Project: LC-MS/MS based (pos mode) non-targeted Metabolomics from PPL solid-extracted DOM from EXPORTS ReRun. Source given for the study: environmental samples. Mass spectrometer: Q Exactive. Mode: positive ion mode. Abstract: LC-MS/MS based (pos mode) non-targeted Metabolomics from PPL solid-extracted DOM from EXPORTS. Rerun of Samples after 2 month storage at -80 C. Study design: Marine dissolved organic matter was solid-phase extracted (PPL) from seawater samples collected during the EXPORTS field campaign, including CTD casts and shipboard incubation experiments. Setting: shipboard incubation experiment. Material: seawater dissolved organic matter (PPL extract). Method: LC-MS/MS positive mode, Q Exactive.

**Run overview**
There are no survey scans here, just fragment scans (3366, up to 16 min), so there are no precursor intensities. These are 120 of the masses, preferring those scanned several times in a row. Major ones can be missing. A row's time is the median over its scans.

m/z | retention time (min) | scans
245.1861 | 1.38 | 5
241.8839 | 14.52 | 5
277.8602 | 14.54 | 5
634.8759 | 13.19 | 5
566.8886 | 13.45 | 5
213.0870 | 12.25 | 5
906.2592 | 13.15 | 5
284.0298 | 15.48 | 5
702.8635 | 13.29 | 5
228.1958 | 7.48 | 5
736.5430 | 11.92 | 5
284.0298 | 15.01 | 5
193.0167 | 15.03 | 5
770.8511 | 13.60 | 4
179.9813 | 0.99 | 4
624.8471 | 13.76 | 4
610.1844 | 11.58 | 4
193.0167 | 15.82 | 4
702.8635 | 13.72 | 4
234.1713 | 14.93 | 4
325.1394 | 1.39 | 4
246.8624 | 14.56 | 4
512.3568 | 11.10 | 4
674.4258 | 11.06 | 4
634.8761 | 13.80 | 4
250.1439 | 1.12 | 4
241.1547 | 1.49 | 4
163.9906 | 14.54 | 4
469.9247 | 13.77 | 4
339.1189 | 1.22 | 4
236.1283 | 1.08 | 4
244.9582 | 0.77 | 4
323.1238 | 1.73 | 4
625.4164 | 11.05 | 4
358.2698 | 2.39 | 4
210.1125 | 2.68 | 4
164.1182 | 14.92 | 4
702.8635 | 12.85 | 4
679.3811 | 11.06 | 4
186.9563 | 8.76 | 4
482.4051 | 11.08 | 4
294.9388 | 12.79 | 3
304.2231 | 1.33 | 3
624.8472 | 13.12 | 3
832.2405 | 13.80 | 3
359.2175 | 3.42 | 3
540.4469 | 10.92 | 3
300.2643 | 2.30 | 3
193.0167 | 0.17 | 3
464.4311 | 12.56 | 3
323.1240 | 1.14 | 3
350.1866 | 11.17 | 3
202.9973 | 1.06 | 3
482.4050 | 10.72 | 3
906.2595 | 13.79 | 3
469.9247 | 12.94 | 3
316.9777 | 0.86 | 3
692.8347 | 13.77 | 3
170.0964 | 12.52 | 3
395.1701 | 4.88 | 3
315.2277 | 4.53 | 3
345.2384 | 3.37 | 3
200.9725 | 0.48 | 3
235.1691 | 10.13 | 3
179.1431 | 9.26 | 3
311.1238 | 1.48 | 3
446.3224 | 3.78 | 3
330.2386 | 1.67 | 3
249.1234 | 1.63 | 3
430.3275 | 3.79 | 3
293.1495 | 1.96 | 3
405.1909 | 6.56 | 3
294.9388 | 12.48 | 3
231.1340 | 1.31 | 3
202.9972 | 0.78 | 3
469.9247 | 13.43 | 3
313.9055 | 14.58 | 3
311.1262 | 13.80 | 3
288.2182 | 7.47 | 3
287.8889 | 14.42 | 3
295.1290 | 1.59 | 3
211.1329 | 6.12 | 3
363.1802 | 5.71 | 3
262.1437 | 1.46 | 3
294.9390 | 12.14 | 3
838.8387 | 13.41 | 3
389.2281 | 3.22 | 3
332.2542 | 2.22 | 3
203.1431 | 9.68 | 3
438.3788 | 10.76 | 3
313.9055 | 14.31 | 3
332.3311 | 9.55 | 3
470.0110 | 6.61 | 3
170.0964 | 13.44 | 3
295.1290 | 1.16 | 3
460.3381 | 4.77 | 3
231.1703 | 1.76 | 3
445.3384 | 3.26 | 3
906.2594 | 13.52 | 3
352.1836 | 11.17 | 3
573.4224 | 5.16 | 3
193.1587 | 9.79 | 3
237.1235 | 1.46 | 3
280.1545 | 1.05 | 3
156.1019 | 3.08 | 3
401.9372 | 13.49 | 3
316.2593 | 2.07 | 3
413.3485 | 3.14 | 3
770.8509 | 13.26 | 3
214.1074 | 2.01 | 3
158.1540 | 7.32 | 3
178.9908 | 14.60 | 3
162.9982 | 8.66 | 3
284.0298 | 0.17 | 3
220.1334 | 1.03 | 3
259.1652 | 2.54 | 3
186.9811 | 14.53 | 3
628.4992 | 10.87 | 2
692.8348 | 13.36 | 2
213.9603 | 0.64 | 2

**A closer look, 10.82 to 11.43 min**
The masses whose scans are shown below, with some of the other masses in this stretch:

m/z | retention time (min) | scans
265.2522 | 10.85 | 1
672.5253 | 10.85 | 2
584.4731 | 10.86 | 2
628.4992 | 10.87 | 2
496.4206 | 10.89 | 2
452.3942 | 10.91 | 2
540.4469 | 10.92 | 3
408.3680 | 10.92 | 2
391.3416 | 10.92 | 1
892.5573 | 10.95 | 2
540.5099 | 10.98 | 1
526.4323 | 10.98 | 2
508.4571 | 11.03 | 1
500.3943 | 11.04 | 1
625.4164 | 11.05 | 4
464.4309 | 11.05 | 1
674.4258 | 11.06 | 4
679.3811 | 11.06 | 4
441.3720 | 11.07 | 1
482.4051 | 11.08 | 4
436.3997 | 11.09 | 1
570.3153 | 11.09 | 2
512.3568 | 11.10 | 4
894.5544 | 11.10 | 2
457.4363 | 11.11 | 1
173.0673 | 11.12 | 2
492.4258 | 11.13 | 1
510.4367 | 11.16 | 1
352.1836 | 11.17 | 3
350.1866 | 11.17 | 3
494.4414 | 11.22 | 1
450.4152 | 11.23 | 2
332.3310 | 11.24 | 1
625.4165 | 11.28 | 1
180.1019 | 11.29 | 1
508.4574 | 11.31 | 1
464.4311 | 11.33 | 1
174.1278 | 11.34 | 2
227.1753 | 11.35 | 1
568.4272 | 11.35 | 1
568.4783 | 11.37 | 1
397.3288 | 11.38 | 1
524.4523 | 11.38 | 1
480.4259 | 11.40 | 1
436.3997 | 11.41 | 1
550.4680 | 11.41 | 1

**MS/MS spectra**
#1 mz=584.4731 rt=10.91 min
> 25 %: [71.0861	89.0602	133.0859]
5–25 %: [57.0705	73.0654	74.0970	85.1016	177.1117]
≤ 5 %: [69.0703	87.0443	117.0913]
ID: Ion formula C30H66NO9+; adduct and structure open. Estimated probability 1.00.
Peaks: 57.0705 C4H9+; 71.0861 C5H11+; 73.0654 C4H9O+; 85.1016 C6H13+; 89.0602 C4H9O2+; 133.0859 C6H13O3+; 177.1117 C8H17O4+

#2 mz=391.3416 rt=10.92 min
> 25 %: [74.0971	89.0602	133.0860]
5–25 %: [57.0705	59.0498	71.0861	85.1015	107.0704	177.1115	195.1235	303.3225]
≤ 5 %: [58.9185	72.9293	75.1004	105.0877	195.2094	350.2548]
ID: [M+H]+ of C22H46O5; a weak lead is 2-[2-[2-(2-tetradecoxyethoxy)ethoxy]ethoxy]ethanol, CCCCCCCCCCCCCCOCCOCCOCCOCCO or something close to it. Estimated probability 0.63. Class: Organooxygen compounds.
Peaks: 57.0705 C4H9+; 59.0498 C3H7O+; 71.0861 C5H11+; 85.1015 C6H13+; 107.0704 C4H11O3+; 195.1235 C8H19O5+ (loss of C14H28)

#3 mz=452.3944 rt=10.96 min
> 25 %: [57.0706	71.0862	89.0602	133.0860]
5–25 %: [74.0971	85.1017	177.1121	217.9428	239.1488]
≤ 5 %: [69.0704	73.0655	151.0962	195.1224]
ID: [M+NH4]+ of C24H50O6; a weak lead is CCCCCCCCCCCCCCOCCOCCOCCOCCOCCO or something close to it. Estimated probability 0.54.
Peaks: 57.0706 C4H9+; 71.0862 C5H11+; 85.1017 C6H13+; 239.1488 C10H23O6+

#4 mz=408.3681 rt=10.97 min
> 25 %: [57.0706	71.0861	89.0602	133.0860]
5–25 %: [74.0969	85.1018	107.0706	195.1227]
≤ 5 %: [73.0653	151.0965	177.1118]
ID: Appears at about the same time as scan 2, and together they fit one molecule, C22H46O5, as [M+H]+ there and [M+NH4]+ here. [M+NH4]+ of C22H46O5; a weak lead is 2-[2-[2-(2-tetradecoxyethoxy)ethoxy]ethoxy]ethanol, CCCCCCCCCCCCCCOCCOCCOCCOCCO or something close to it. Estimated probability 0.68. Class: Organooxygen compounds.
Peaks: 57.0706 C4H9+; 71.0861 C5H11+; 73.0653 C4H9O+; 85.1018 C6H13+; 107.0706 C4H11O3+; 151.0965 C6H15O4+; 195.1227 C8H19O5+

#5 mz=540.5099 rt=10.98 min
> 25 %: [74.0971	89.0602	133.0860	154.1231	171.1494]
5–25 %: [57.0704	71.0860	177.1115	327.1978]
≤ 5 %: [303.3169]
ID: Low-mass fragments fit 171.1494 C9H19N2O+, 154.1231 C9H16NO+, 133.0860 C6H13O3+, 89.0602 C4H9O2+, 71.0860 C5H11+, 57.0704 C4H9+. Possible markers: 133.0860 (polyethylene glycol unit), 89.0602 (polyethylene glycol unit). Formula: undetermined. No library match.

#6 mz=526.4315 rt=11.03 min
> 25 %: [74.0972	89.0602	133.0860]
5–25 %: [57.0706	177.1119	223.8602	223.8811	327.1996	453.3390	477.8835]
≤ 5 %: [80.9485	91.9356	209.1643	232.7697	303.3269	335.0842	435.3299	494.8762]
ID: Ion formula C27H60NO8+; adduct and structure open. This scan alone may not settle the call. Estimated probability 0.97.
Peaks: 57.0706 C4H9+

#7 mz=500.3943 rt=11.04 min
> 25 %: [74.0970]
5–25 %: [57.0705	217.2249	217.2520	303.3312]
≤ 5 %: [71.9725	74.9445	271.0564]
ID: Low-mass fragments fit 74.0970 C4H12N+, 57.0705 C4H9+. Ranked ion formulas (unconfirmed): C28H54NO6+ 0.46. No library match.

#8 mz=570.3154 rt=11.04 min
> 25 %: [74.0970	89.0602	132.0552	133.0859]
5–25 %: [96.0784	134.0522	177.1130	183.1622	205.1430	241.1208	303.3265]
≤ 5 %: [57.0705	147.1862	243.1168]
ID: Low-mass fragments fit 133.0859 C6H13O3+, 89.0602 C4H9O2+, 74.0970 C4H12N+. Possible markers: 133.0859 (polyethylene glycol unit), 89.0602 (polyethylene glycol unit). Ranked ion formulas (unconfirmed): C27H50NNaO8P+ 0.08. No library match.

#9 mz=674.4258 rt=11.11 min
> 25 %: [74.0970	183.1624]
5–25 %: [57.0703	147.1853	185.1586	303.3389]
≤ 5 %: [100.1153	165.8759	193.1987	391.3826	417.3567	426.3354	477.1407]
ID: Low-mass fragments fit 74.0970 C4H12N+, 57.0703 C4H9+. Ranked ion formulas (unconfirmed): C38H60NO9+ 0.42. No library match.

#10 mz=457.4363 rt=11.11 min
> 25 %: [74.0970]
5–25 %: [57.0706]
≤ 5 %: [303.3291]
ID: Ranked ion formulas (unconfirmed): C27H57N2O3+ 0.58. Top candidate: [M+H]+ of C27H56N2O3. Under C27H57N2O3+: peaks explained: 74.0970 C4H12N+, 57.0706 C4H9+. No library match.

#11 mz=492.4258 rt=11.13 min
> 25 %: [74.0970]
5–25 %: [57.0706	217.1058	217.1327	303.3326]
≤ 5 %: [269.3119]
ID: Tentative composition C27H58NO6+. Another ion of the same compound would help confirm this. Estimated probability 0.71.
Peaks: 57.0706 C4H9+; 74.0970 C4H12N+

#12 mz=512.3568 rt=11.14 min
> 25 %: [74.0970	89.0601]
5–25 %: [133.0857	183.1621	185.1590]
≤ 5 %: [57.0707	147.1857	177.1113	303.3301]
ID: Low-mass fragments fit 89.0601 C4H9O2+, 74.0970 C4H12N+. Possible markers: 89.0601 (polyethylene glycol unit). Ranked ion formulas (unconfirmed): C28H50NO7+ 0.08. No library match.

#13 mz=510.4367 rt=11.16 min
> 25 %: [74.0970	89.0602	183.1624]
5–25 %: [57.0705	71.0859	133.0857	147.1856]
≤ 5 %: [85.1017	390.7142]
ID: Tentative composition C27H60NO7+. Estimated probability 0.76.
Peaks: 57.0705 C4H9+; 71.0859 C5H11+

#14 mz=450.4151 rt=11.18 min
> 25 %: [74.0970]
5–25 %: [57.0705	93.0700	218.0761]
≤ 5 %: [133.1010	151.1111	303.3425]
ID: Low-mass fragments fit 93.0700 C7H9+, 74.0970 C4H12N+. Formula: undetermined. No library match.

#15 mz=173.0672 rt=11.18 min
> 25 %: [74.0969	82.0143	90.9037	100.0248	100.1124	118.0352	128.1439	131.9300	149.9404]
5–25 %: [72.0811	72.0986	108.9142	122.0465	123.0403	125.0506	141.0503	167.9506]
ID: Formula: undetermined. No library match.

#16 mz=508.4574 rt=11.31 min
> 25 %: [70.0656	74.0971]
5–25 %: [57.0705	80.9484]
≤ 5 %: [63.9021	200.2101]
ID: Low-mass fragments fit 74.0971 C4H12N+, 70.0656 C4H8N+, 57.0705 C4H9+. Possible markers: 70.0656 (proline immonium). Formula: undetermined. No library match.

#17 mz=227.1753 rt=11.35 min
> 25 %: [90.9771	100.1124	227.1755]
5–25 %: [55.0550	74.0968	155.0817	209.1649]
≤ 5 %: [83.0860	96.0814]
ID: C12H23N2O2+; most likely C12H22N2O2 as [M+H]+. No structure assigned. Estimated probability 0.82.
Structure candidates for C12H22N2O2 [M+H]+, most likely first: 1,8-diazacyclotetradecane-2,7-dione, O=C1CCCCC(=O)NCCCCCCN1 0.37; something else 0.63
Peaks: 55.0550 C4H7+ (loss of C8H16N2O2); 74.0968 C4H12N+ (loss of C8H11NO2); 83.0860 C6H11+ (loss of C6H12N2O2); 100.1124 C6H14N+ (loss of C6H9NO2); 155.0817 C7H11N2O2+ (loss of C5H12); 209.1649 C12H21N2O+ (loss of H2O); 227.1755 precursor

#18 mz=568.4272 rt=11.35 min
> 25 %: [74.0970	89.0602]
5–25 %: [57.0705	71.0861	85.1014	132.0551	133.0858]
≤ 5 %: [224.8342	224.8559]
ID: Low-mass fragments fit 133.0858 C6H13O3+, 89.0602 C4H9O2+, 85.1014 C6H13+, 74.0970 C4H12N+, 71.0861 C5H11+. Possible markers: 89.0602 (polyethylene glycol unit). Formula: undetermined. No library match.

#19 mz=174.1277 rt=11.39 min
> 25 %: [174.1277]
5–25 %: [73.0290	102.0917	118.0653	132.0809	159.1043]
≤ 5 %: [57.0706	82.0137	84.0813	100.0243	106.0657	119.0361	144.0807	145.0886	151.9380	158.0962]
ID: Likely 2,2,4-Trimethyl-1,2-dihydroquinoline, CC1=CC(C)(C)Nc2ccccc21 (C12H15N, [M+H]+). Estimated probability 0.76.
Structure candidates for C12H15N [M+H]+, most likely first: 2,2,4-Trimethyl-1,2-dihydroquinoline, CC1=CC(C)(C)Nc2ccccc21 0.76; something else 0.24
Peaks: 57.0706 C4H9+ (loss of C8H7N); 84.0813 C5H10N+ (loss of C7H6); 106.0657 C7H8N+ (loss of C5H8); 118.0653 C8H8N+ (loss of C4H8); 132.0809 C9H10N+ (loss of C3H6); 144.0807 C10H10N+ (loss of C2H6); 145.0886 C10H11N+•; 158.0962 C11H12N+ (loss of CH4); 159.1043 C11H13N+•; 174.1277 precursor

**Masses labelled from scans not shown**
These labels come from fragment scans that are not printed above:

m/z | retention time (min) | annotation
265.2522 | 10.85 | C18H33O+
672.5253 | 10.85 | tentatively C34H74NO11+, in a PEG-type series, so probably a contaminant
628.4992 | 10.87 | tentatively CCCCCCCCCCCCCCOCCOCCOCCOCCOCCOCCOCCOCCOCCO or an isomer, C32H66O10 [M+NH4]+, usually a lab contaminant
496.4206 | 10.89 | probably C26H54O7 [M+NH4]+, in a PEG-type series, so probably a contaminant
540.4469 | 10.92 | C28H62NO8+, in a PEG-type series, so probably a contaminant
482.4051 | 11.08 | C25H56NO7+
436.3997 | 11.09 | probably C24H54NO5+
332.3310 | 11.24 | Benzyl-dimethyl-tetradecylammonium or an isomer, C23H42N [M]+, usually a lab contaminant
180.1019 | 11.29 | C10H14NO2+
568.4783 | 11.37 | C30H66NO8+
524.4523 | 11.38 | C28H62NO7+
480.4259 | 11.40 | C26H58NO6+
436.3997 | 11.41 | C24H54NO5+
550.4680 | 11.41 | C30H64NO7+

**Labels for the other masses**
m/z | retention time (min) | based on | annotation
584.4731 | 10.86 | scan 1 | C30H66NO9+, in a PEG-type series, so probably a contaminant
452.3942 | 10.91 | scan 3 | tentatively CCCCCCCCCCCCCCOCCOCCOCCOCCOCCO or an isomer, C24H50O6 [M+NH4]+, usually a lab contaminant
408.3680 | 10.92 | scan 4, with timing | probably [M+NH4]+ of the molecule that gives 391.3416 (C22H46O5), usually a lab contaminant
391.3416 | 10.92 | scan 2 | tentatively 2-[2-[2-(2-tetradecoxyethoxy)ethoxy]ethoxy]ethanol or an isomer, C22H46O5 [M+H]+, usually a lab contaminant
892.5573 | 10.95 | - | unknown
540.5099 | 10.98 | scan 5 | unknown
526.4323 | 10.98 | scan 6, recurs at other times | probably C27H60NO8+ (perhaps background, or a peak's tail)
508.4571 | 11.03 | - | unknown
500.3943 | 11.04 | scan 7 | unknown
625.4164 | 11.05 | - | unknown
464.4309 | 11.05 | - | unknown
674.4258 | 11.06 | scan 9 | unknown
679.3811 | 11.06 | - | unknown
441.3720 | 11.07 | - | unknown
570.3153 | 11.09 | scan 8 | unknown
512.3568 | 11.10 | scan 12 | unknown
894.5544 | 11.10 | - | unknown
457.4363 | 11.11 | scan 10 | unknown
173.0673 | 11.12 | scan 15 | unknown
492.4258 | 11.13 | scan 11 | tentatively C27H58NO6+
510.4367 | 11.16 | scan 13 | tentatively C27H60NO7+
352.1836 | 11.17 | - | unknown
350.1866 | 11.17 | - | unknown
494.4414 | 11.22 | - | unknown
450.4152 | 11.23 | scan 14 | unknown
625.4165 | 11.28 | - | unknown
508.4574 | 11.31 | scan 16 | unknown
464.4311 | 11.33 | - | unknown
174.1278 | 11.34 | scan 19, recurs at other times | likely 2,2,4-Trimethyl-1,2-dihydroquinoline, C12H15N [M+H]+, usually a lab contaminant (perhaps background, or a peak's tail)
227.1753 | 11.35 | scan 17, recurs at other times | probably C12H22N2O2 [M+H]+ (perhaps background, or a peak's tail)
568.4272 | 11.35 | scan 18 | unknown
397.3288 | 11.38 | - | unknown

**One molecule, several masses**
- At 10.92 min, 2 masses probably come from one molecule, tentatively 2-[2-[2-(2-tetradecoxyethoxy)ethoxy]ethoxy]ethanol or an isomer (C22H46O5), usually a lab contaminant: 391.3416 [M+H]+ and 408.3680 [M+NH4]+.